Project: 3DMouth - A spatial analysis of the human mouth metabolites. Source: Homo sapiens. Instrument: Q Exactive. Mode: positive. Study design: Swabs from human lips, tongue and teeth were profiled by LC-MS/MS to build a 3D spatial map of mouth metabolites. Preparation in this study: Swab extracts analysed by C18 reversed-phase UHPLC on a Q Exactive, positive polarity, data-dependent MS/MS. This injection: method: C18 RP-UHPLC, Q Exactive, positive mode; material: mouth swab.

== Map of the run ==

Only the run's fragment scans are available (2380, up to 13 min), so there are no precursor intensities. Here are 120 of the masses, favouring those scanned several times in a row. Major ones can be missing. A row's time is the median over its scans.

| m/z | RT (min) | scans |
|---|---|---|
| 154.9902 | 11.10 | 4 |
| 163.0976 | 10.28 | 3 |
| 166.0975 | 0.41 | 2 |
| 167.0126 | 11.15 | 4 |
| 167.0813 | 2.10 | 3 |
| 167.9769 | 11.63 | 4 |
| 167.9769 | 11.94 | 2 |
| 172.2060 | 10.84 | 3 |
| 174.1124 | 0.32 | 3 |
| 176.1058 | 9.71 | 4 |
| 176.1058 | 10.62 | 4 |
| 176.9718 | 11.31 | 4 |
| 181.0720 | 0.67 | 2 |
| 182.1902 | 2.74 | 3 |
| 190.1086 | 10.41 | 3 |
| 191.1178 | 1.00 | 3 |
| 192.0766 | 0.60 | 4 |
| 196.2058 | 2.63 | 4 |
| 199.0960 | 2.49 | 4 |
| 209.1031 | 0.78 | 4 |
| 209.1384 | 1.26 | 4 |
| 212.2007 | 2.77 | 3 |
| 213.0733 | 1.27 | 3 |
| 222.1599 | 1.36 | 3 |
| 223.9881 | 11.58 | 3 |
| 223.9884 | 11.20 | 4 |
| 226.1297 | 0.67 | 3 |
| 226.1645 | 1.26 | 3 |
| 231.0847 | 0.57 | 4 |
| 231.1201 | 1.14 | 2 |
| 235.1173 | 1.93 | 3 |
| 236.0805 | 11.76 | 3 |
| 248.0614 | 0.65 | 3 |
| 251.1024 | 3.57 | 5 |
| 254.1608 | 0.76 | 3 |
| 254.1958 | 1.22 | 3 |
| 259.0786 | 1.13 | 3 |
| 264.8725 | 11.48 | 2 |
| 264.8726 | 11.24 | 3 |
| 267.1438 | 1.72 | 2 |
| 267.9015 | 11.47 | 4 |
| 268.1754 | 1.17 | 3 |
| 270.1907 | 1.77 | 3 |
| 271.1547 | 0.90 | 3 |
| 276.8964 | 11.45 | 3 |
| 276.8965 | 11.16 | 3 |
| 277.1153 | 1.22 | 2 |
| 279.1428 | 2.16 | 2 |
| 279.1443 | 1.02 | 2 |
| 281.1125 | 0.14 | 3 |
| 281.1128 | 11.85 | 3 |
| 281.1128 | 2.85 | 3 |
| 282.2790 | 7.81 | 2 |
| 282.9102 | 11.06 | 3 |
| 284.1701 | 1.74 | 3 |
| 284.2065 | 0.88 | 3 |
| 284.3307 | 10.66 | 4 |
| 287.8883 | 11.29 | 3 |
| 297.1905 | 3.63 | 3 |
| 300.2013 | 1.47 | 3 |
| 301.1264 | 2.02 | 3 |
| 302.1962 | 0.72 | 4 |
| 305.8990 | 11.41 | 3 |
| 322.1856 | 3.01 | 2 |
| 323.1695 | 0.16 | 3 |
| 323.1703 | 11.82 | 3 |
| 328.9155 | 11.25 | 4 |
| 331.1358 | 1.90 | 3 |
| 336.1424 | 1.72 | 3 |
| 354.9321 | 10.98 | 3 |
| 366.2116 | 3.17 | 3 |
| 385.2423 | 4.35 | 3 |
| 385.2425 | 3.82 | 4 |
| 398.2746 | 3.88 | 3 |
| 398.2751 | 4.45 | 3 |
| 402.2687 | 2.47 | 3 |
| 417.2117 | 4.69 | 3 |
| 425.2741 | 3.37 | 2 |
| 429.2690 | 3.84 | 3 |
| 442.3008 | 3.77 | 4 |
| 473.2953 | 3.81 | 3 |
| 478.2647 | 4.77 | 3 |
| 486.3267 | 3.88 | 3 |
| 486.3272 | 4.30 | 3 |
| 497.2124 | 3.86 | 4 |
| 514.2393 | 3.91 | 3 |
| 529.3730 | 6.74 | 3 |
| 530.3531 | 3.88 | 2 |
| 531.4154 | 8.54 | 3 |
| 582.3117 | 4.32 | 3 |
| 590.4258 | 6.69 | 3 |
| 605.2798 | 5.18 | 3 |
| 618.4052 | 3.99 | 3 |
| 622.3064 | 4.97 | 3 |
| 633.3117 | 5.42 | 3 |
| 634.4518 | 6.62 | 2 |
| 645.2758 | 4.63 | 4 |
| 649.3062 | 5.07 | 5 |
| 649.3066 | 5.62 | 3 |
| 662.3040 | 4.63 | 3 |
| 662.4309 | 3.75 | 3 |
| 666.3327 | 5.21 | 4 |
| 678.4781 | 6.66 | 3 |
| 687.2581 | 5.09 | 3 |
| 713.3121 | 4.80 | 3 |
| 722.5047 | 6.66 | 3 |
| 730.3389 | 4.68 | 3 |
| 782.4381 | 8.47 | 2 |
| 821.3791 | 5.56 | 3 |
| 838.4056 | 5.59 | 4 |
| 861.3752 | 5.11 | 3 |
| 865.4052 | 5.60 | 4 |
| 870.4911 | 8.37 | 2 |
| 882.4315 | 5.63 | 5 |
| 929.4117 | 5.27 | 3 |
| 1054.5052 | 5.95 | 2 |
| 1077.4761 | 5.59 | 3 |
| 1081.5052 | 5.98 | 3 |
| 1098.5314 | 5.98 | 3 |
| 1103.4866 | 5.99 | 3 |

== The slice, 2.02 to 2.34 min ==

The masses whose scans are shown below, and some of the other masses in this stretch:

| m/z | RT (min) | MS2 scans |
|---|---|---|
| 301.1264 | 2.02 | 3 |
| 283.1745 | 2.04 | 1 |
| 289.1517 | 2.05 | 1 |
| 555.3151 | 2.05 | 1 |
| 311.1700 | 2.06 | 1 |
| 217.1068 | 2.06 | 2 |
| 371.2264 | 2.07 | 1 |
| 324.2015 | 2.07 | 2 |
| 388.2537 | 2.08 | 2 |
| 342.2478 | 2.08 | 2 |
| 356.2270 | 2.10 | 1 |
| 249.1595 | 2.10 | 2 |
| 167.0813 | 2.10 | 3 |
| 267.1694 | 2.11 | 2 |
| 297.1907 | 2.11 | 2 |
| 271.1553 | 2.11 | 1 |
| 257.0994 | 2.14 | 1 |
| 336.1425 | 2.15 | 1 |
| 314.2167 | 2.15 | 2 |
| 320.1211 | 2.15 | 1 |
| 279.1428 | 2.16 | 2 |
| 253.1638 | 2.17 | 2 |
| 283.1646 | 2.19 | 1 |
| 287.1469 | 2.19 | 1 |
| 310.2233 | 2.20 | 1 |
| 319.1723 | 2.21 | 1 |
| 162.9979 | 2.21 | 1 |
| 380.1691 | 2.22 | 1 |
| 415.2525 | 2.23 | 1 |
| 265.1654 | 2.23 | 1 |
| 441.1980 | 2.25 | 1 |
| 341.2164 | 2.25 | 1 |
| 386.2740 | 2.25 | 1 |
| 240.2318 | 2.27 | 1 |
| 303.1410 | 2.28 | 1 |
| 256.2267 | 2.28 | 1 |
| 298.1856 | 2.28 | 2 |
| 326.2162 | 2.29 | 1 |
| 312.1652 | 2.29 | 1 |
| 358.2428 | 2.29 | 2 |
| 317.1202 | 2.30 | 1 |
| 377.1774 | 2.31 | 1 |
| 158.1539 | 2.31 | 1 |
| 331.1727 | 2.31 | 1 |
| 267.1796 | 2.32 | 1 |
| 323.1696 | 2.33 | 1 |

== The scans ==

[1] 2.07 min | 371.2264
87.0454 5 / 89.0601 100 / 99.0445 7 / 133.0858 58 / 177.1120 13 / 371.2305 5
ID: Octaethylene glycol, OCCOCCOCCOCCOCCOCCOCCOCCO; C16H34O9, [M+H]+. No standard was run. Class: Organooxygen compounds.
Chance of each structure for C16H34O9 [M+H]+: Octaethylene glycol, OCCOCCOCCOCCOCCOCCOCCOCCO (92%); other (8%)
Assigned peaks: 87.0454 C4H7O2+; 89.0601 C4H9O2+; 99.0445 C5H7O2+; 177.1120 C8H17O4+; 371.2305 C16H35O9+ precursor

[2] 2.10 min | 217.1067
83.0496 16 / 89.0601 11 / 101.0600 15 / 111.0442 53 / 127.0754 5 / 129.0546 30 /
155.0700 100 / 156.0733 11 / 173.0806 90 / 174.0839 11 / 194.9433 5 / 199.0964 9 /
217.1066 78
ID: Ion formula C10H17O5+; adduct and structure open. Possibly formed in the source.
Assigned peaks: 83.0496 C5H7O+; 89.0601 C4H9O2+; 101.0600 C5H9O2+; 111.0442 C6H7O2+; 127.0754 C7H11O2+ (C3H6O3 lost); 129.0546 C6H9O3+ (C4H8O2 lost); 173.0806 C8H13O4+ (C2H4O lost); 199.0964 C10H15O4+ (H2O lost); 217.1066 C10H17O5+ precursor

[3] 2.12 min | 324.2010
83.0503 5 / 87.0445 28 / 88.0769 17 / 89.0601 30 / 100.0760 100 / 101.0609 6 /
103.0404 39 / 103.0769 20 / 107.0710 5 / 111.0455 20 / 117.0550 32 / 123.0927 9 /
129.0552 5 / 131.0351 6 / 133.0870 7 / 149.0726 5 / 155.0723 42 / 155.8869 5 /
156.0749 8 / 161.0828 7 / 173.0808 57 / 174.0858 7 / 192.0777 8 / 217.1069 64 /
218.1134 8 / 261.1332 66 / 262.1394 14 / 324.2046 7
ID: Ion formula C14H30NO7+; adduct and structure open.
Assigned peaks: 83.0503 C5H7O+; 87.0445 C4H7O2+; 89.0601 C4H9O2+; 101.0609 C5H9O2+; 103.0404 C4H7O3+; 103.0769 C5H11O2+; 107.0710 C4H11O3+; 111.0455 C6H7O2+; 117.0550 C5H9O3+; 129.0552 C6H9O3+; 131.0351 C5H7O4+; 161.0828 C7H13O4+; 173.0808 C8H13O4+; 261.1332 C12H21O6+; 324.2046 C14H30NO7+ precursor

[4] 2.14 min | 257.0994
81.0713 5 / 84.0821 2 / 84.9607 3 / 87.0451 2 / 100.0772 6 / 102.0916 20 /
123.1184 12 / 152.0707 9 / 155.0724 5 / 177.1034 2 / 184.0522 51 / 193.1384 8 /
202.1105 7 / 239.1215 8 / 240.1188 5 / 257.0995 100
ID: Likely formula C10H18O6 ([M+Na]+, ion C10H18NaO6+). This ion alone may not settle the call.
Assigned peaks: 81.0713 C6H9+; 87.0451 C4H7O2+; 257.0995 C10H18NaO6+ precursor

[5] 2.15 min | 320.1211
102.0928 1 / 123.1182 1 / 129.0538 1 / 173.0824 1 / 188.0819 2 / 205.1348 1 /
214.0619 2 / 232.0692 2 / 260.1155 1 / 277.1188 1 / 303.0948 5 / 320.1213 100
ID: Likely formula C13H19N3O5 ([M+Na]+, ion C13H19N3NaO5+).
Assigned peaks: 102.0928 C5H12NO+; 123.1182 C9H15+; 173.0824 C8H13O4+; 205.1348 C12H17N2O+; 232.0692 C9H11N3NaO3+ (C4H8O2 lost); 277.1188 C12H18N2NaO4+ (HNCO lost); 303.0948 C13H16N2NaO5+ (NH3 lost); 320.1213 C13H19N3NaO5+ precursor

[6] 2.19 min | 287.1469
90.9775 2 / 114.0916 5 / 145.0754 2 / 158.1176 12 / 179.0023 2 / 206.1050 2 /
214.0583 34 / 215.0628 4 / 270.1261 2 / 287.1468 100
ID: Best ion formula, uncertain: C13H20N4NaO2+. This ion alone may not settle the call.
Assigned peaks: 90.9775 C3NaO2+; 114.0916 C6H12NO+; 158.1176 C8H16NO2+; 214.0583 C9H9N3NaO2+ (C4H11N lost); 287.1468 C13H20N4NaO2+ precursor

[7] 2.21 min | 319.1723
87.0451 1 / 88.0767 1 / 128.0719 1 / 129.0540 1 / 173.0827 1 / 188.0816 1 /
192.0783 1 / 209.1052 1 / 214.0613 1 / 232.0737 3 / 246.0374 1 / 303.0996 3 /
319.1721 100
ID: Best ion formula, uncertain: C13H28NaO7+. This ion alone may not settle the call.

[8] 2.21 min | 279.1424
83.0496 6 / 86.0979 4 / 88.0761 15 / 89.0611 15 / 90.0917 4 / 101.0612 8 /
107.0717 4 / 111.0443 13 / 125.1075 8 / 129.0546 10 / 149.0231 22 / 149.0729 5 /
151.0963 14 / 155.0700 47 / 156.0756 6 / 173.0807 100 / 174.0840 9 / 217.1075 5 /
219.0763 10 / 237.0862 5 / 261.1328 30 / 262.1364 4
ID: [M+H]+ of C12H22O7; a weak lead is O=C(CCCCC(=O)OCCOCCO)OCCO or something close to it. Class: Fatty Acyls.
Chance of each structure for C12H22O7 [M+H]+: O=C(CCCCC(=O)OCCOCCO)OCCO (27%); 6-[2-[2-(2-hydroxyethoxy)ethoxy]ethoxy]-6-oxohexanoic acid, O=C(O)CCCCC(=O)OCCOCCOCCO (3%); other (70%)
Assigned peaks: 83.0496 C5H7O+; 89.0611 C4H9O2+; 101.0612 C5H9O2+; 107.0717 C4H11O3+; 111.0443 C6H7O2+; 129.0546 C6H9O3+; 149.0231 C8H5O3+; 151.0963 C6H15O4+; 173.0807 C8H13O4+; 217.1075 C10H17O5+ (C2H6O2 lost); 261.1328 C12H21O6+ (H2O lost)

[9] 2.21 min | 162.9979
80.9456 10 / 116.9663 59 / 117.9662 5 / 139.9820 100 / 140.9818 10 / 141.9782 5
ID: Likely inorganic or metal-containing ion.

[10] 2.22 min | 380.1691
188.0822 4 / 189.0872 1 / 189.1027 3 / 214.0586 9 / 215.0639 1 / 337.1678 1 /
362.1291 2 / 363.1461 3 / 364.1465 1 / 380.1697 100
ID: Likely formula C18H23N5O3 ([M+Na]+, ion C18H23N5NaO3+). This ion alone may not settle the call.
Assigned peaks: 214.0586 C9H9N3NaO2+; 337.1678 C17H22N4NaO2+ (HNCO lost); 363.1461 C18H20N4NaO3+ (NH3 lost); 380.1697 C18H23N5NaO3+ precursor

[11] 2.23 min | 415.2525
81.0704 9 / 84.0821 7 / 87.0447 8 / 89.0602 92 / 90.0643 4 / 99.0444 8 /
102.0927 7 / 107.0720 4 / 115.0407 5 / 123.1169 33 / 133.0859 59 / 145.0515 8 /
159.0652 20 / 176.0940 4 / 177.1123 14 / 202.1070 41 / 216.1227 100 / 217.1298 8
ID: Ion formula C18H39O10+; adduct and structure open. Class: Organooxygen compounds.
Assigned peaks: 81.0704 C6H9+; 87.0447 C4H7O2+; 89.0602 C4H9O2+; 99.0444 C5H7O2+; 107.0720 C4H11O3+; 115.0407 C5H7O3+; 123.1169 C9H15+; 145.0515 C6H9O4+; 159.0652 C7H11O4+; 177.1123 C8H17O4+

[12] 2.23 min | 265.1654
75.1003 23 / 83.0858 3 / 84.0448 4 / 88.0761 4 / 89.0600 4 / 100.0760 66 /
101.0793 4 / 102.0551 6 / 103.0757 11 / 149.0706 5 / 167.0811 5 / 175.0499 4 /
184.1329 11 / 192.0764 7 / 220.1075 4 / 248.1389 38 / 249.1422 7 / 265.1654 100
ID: Likely formula C13H20N4O2 ([M+H]+, ion C13H21N4O2+). Class: Benzene and substituted derivatives.
Assigned peaks: 83.0858 C6H11+; 84.0448 C4H6NO+; 88.0761 C4H10NO+; 100.0760 C5H10NO+; 102.0551 C4H8NO2+; 103.0757 C5H11O2+; 149.0706 C8H9N2O+; 167.0811 C8H11N2O2+ (C5H10N2 lost); 184.1329 C10H18NO2+ (C3H3N3 lost); 192.0764 C9H10N3O2+ (C4H11N lost); 220.1075 C11H14N3O2+ (C2H7N lost); 248.1389 C13H18N3O2+ (NH3 lost); 265.1654 C13H21N4O2+ precursor

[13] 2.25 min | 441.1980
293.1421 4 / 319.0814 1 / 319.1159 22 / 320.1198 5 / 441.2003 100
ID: Likely formula C23H26N6O2 ([M+Na]+, ion C23H26N6NaO2+). This ion alone may not settle the call.
Assigned peaks: 293.1421 C17H17N4O+; 319.1159 C16H16N4NaO2+; 441.2003 C23H26N6NaO2+ precursor

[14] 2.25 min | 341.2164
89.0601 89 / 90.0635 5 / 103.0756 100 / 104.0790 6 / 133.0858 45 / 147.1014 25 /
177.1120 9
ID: [M+H]+ of C15H32O8; a weak lead is COCCOCCOCCOCCOCCOCCOCCO or something close to it. Class: Organooxygen compounds.
Chance of each structure for C15H32O8 [M+H]+: COCCOCCOCCOCCOCCOCCOCCO (41%); other (59%)
Assigned peaks: 89.0601 C4H9O2+; 103.0756 C5H11O2+; 147.1014 C7H15O3+; 177.1120 C8H17O4+

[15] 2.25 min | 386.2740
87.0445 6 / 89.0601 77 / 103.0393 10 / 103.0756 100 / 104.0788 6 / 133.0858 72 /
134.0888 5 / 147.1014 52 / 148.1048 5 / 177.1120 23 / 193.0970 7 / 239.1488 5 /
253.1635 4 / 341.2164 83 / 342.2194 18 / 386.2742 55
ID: Best ion formula, uncertain: C17H40NO8+.
Assigned peaks: 87.0445 C4H7O2+; 89.0601 C4H9O2+; 103.0393 C4H7O3+; 103.0756 C5H11O2+; 147.1014 C7H15O3+; 177.1120 C8H17O4+; 239.1488 C10H23O6+; 253.1635 C11H25O6+; 341.2164 C15H33O8+ (C2H7N lost); 386.2742 C17H40NO8+ precursor

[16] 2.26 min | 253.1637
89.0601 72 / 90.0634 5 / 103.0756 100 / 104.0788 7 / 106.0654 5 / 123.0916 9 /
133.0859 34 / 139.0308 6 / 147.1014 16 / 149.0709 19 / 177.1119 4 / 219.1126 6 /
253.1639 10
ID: Likely 2,5,8,11,14-Pentaoxahexadecan-16-ol, COCCOCCOCCOCCOCCO or a close isomer (C11H24O6, [M+H]+).
Chance of each structure for C11H24O6 [M+H]+: 2,5,8,11,14-Pentaoxahexadecan-16-ol, COCCOCCOCCOCCOCCO (41%); other (59%)
Assigned peaks: 89.0601 C4H9O2+; 103.0756 C5H11O2+; 147.1014 C7H15O3+; 177.1119 C8H17O4+ (C3H8O2 lost); 253.1639 C11H25O6+ precursor

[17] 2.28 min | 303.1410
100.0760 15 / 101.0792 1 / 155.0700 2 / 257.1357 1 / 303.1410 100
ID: Ion formula C12H24NaO7+; adduct and structure open. This ion alone may not settle the call.

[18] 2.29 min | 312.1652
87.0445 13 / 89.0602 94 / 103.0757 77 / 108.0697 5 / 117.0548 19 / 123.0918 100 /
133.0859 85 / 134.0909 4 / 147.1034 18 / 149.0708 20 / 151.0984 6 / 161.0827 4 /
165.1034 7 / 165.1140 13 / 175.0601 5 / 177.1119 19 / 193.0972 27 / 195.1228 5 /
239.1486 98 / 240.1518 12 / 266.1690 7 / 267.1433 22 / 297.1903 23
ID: Best ion formula, uncertain: C12H26NO8+. This ion alone may not settle the call.
Assigned peaks: 87.0445 C4H7O2+; 89.0602 C4H9O2+; 103.0757 C5H11O2+; 117.0548 C5H9O3+; 147.1034 C7H15O3+; 151.0984 C6H15O4+; 161.0827 C7H13O4+; 165.1140 C7H17O4+; 177.1119 C8H17O4+; 195.1228 C8H19O5+; 239.1486 C10H23O6+ (C2H3NO2 lost); 267.1433 C11H23O7+ (CH3NO lost)

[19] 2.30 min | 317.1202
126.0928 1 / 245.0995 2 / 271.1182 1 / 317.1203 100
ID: Likely formula C12H22O8 ([M+Na]+, ion C12H22NaO8+). This scan alone may not settle the call.
Chance of each structure for C12H22O8 [M+Na]+: O=C(O)CCOCCOCCOCCOCCC(=O)O (30%); C=CC(=O)OCC(O)COCC(O)COCC(O)CO (5%); other (65%)
Assigned peaks: 245.0995 C9H18NaO6+ (C3H4O2 lost); 271.1182 C11H20NaO6+ (CH2O2 lost); 317.1203 C12H22NaO8+ precursor

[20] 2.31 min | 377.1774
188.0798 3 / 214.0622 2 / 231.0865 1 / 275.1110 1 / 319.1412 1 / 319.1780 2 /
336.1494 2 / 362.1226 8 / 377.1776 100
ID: Ion formula C15H30NaO9+; adduct and structure open. This ion alone may not settle the call.

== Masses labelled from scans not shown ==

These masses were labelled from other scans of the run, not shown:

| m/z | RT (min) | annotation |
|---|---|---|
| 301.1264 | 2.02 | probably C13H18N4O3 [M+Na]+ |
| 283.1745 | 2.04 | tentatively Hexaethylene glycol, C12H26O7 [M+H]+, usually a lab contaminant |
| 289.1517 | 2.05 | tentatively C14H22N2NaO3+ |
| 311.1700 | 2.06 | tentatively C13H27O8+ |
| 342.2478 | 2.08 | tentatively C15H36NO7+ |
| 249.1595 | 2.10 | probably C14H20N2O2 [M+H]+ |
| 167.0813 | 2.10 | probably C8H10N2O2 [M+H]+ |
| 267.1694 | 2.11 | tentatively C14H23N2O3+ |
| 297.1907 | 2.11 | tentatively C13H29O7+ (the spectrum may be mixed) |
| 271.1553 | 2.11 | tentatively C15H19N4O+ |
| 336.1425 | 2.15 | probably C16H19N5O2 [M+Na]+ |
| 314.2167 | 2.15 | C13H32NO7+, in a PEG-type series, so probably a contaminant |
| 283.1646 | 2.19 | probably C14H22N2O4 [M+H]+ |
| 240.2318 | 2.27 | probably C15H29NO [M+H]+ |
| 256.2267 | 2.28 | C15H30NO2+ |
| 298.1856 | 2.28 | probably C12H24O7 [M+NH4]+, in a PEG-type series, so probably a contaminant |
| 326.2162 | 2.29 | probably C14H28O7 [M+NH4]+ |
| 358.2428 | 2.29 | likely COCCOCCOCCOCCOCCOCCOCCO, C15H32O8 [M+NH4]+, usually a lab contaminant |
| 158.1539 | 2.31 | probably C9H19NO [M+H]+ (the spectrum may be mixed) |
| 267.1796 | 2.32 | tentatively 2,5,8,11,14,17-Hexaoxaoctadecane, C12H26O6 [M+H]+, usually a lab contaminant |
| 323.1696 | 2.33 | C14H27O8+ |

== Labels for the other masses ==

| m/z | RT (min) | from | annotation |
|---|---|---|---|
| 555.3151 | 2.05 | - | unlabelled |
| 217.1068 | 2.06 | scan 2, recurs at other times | C10H17O5+ (perhaps background, or a peak's tail) |
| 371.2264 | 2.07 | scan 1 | Octaethylene glycol, C16H34O9 [M+H]+, usually a lab contaminant |
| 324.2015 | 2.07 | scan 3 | C14H30NO7+ |
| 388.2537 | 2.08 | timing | probably [M+NH4]+ of the molecule that gives 371.2264 (Octaethylene glycol), usually a lab contaminant |
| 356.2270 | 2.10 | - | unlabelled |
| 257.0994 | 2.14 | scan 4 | probably C10H18O6 [M+Na]+ |
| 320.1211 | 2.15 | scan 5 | probably C13H19N3O5 [M+Na]+ |
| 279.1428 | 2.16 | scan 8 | tentatively O=C(CCCCC(=O)OCCOCCO)OCCO or an isomer, C12H22O7 [M+H]+, usually a lab contaminant |
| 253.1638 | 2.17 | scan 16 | likely 2,5,8,11,14-Pentaoxahexadecan-16-ol or an isomer, C11H24O6 [M+H]+, usually a lab contaminant |
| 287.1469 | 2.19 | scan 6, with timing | probably [M+Na]+ of the molecule that gives 265.1654 (C13H20N4O2) |
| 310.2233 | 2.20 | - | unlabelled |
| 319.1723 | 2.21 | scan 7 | tentatively C13H28NaO7+ |
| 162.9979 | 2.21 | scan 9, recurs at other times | probably an inorganic or metal-containing ion (perhaps background, or a peak's tail) |
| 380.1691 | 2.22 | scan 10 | probably C18H23N5O3 [M+Na]+ |
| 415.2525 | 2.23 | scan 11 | C18H39O10+ |
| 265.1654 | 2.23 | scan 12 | probably C13H20N4O2 [M+H]+ |
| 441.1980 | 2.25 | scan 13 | probably C23H26N6O2 [M+Na]+ |
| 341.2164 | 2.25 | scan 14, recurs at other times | tentatively COCCOCCOCCOCCOCCOCCOCCO or an isomer, C15H32O8 [M+H]+, usually a lab contaminant (perhaps background, or a peak's tail) |
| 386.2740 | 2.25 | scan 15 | tentatively C17H40NO8+ |
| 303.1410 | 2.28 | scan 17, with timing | probably [M+Na]+ of the molecule that gives 298.1856 (C12H24O7), in a PEG-type series, so probably a contaminant |
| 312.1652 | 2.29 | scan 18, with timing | probably [M+NH4]+ of the molecule that gives 317.1202 (C12H22O8) |
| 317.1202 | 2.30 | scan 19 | probably C12H22O8 [M+Na]+ |
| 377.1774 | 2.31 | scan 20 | probably C15H30NaO9+ |
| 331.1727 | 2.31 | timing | probably [M+Na]+ of the molecule that gives 326.2162 (C14H28O7) |

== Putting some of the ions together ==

- At 2.07 min, 2 masses probably come from one molecule, Octaethylene glycol (C16H34O9), usually a lab contaminant: 371.2264 [M+H]+ and 388.2537 [M+NH4]+.
- At 2.23 min, 2 masses probably come from one molecule, C13H20N4O2: 265.1654 [M+H]+ and 287.1469 [M+Na]+.
- At 2.28 min, 2 masses probably come from one molecule, C12H24O7, in a PEG-type series, so probably a contaminant: 298.1856 [M+NH4]+ and 303.1410 [M+Na]+.
- At 2.29 min, 2 masses probably come from one molecule, C14H28O7: 326.2162 [M+NH4]+ and 331.1727 [M+Na]+.
- At 2.30 min, 2 masses probably come from one molecule, C12H22O8: 317.1202 [M+Na]+ and 312.1652 [M+NH4]+.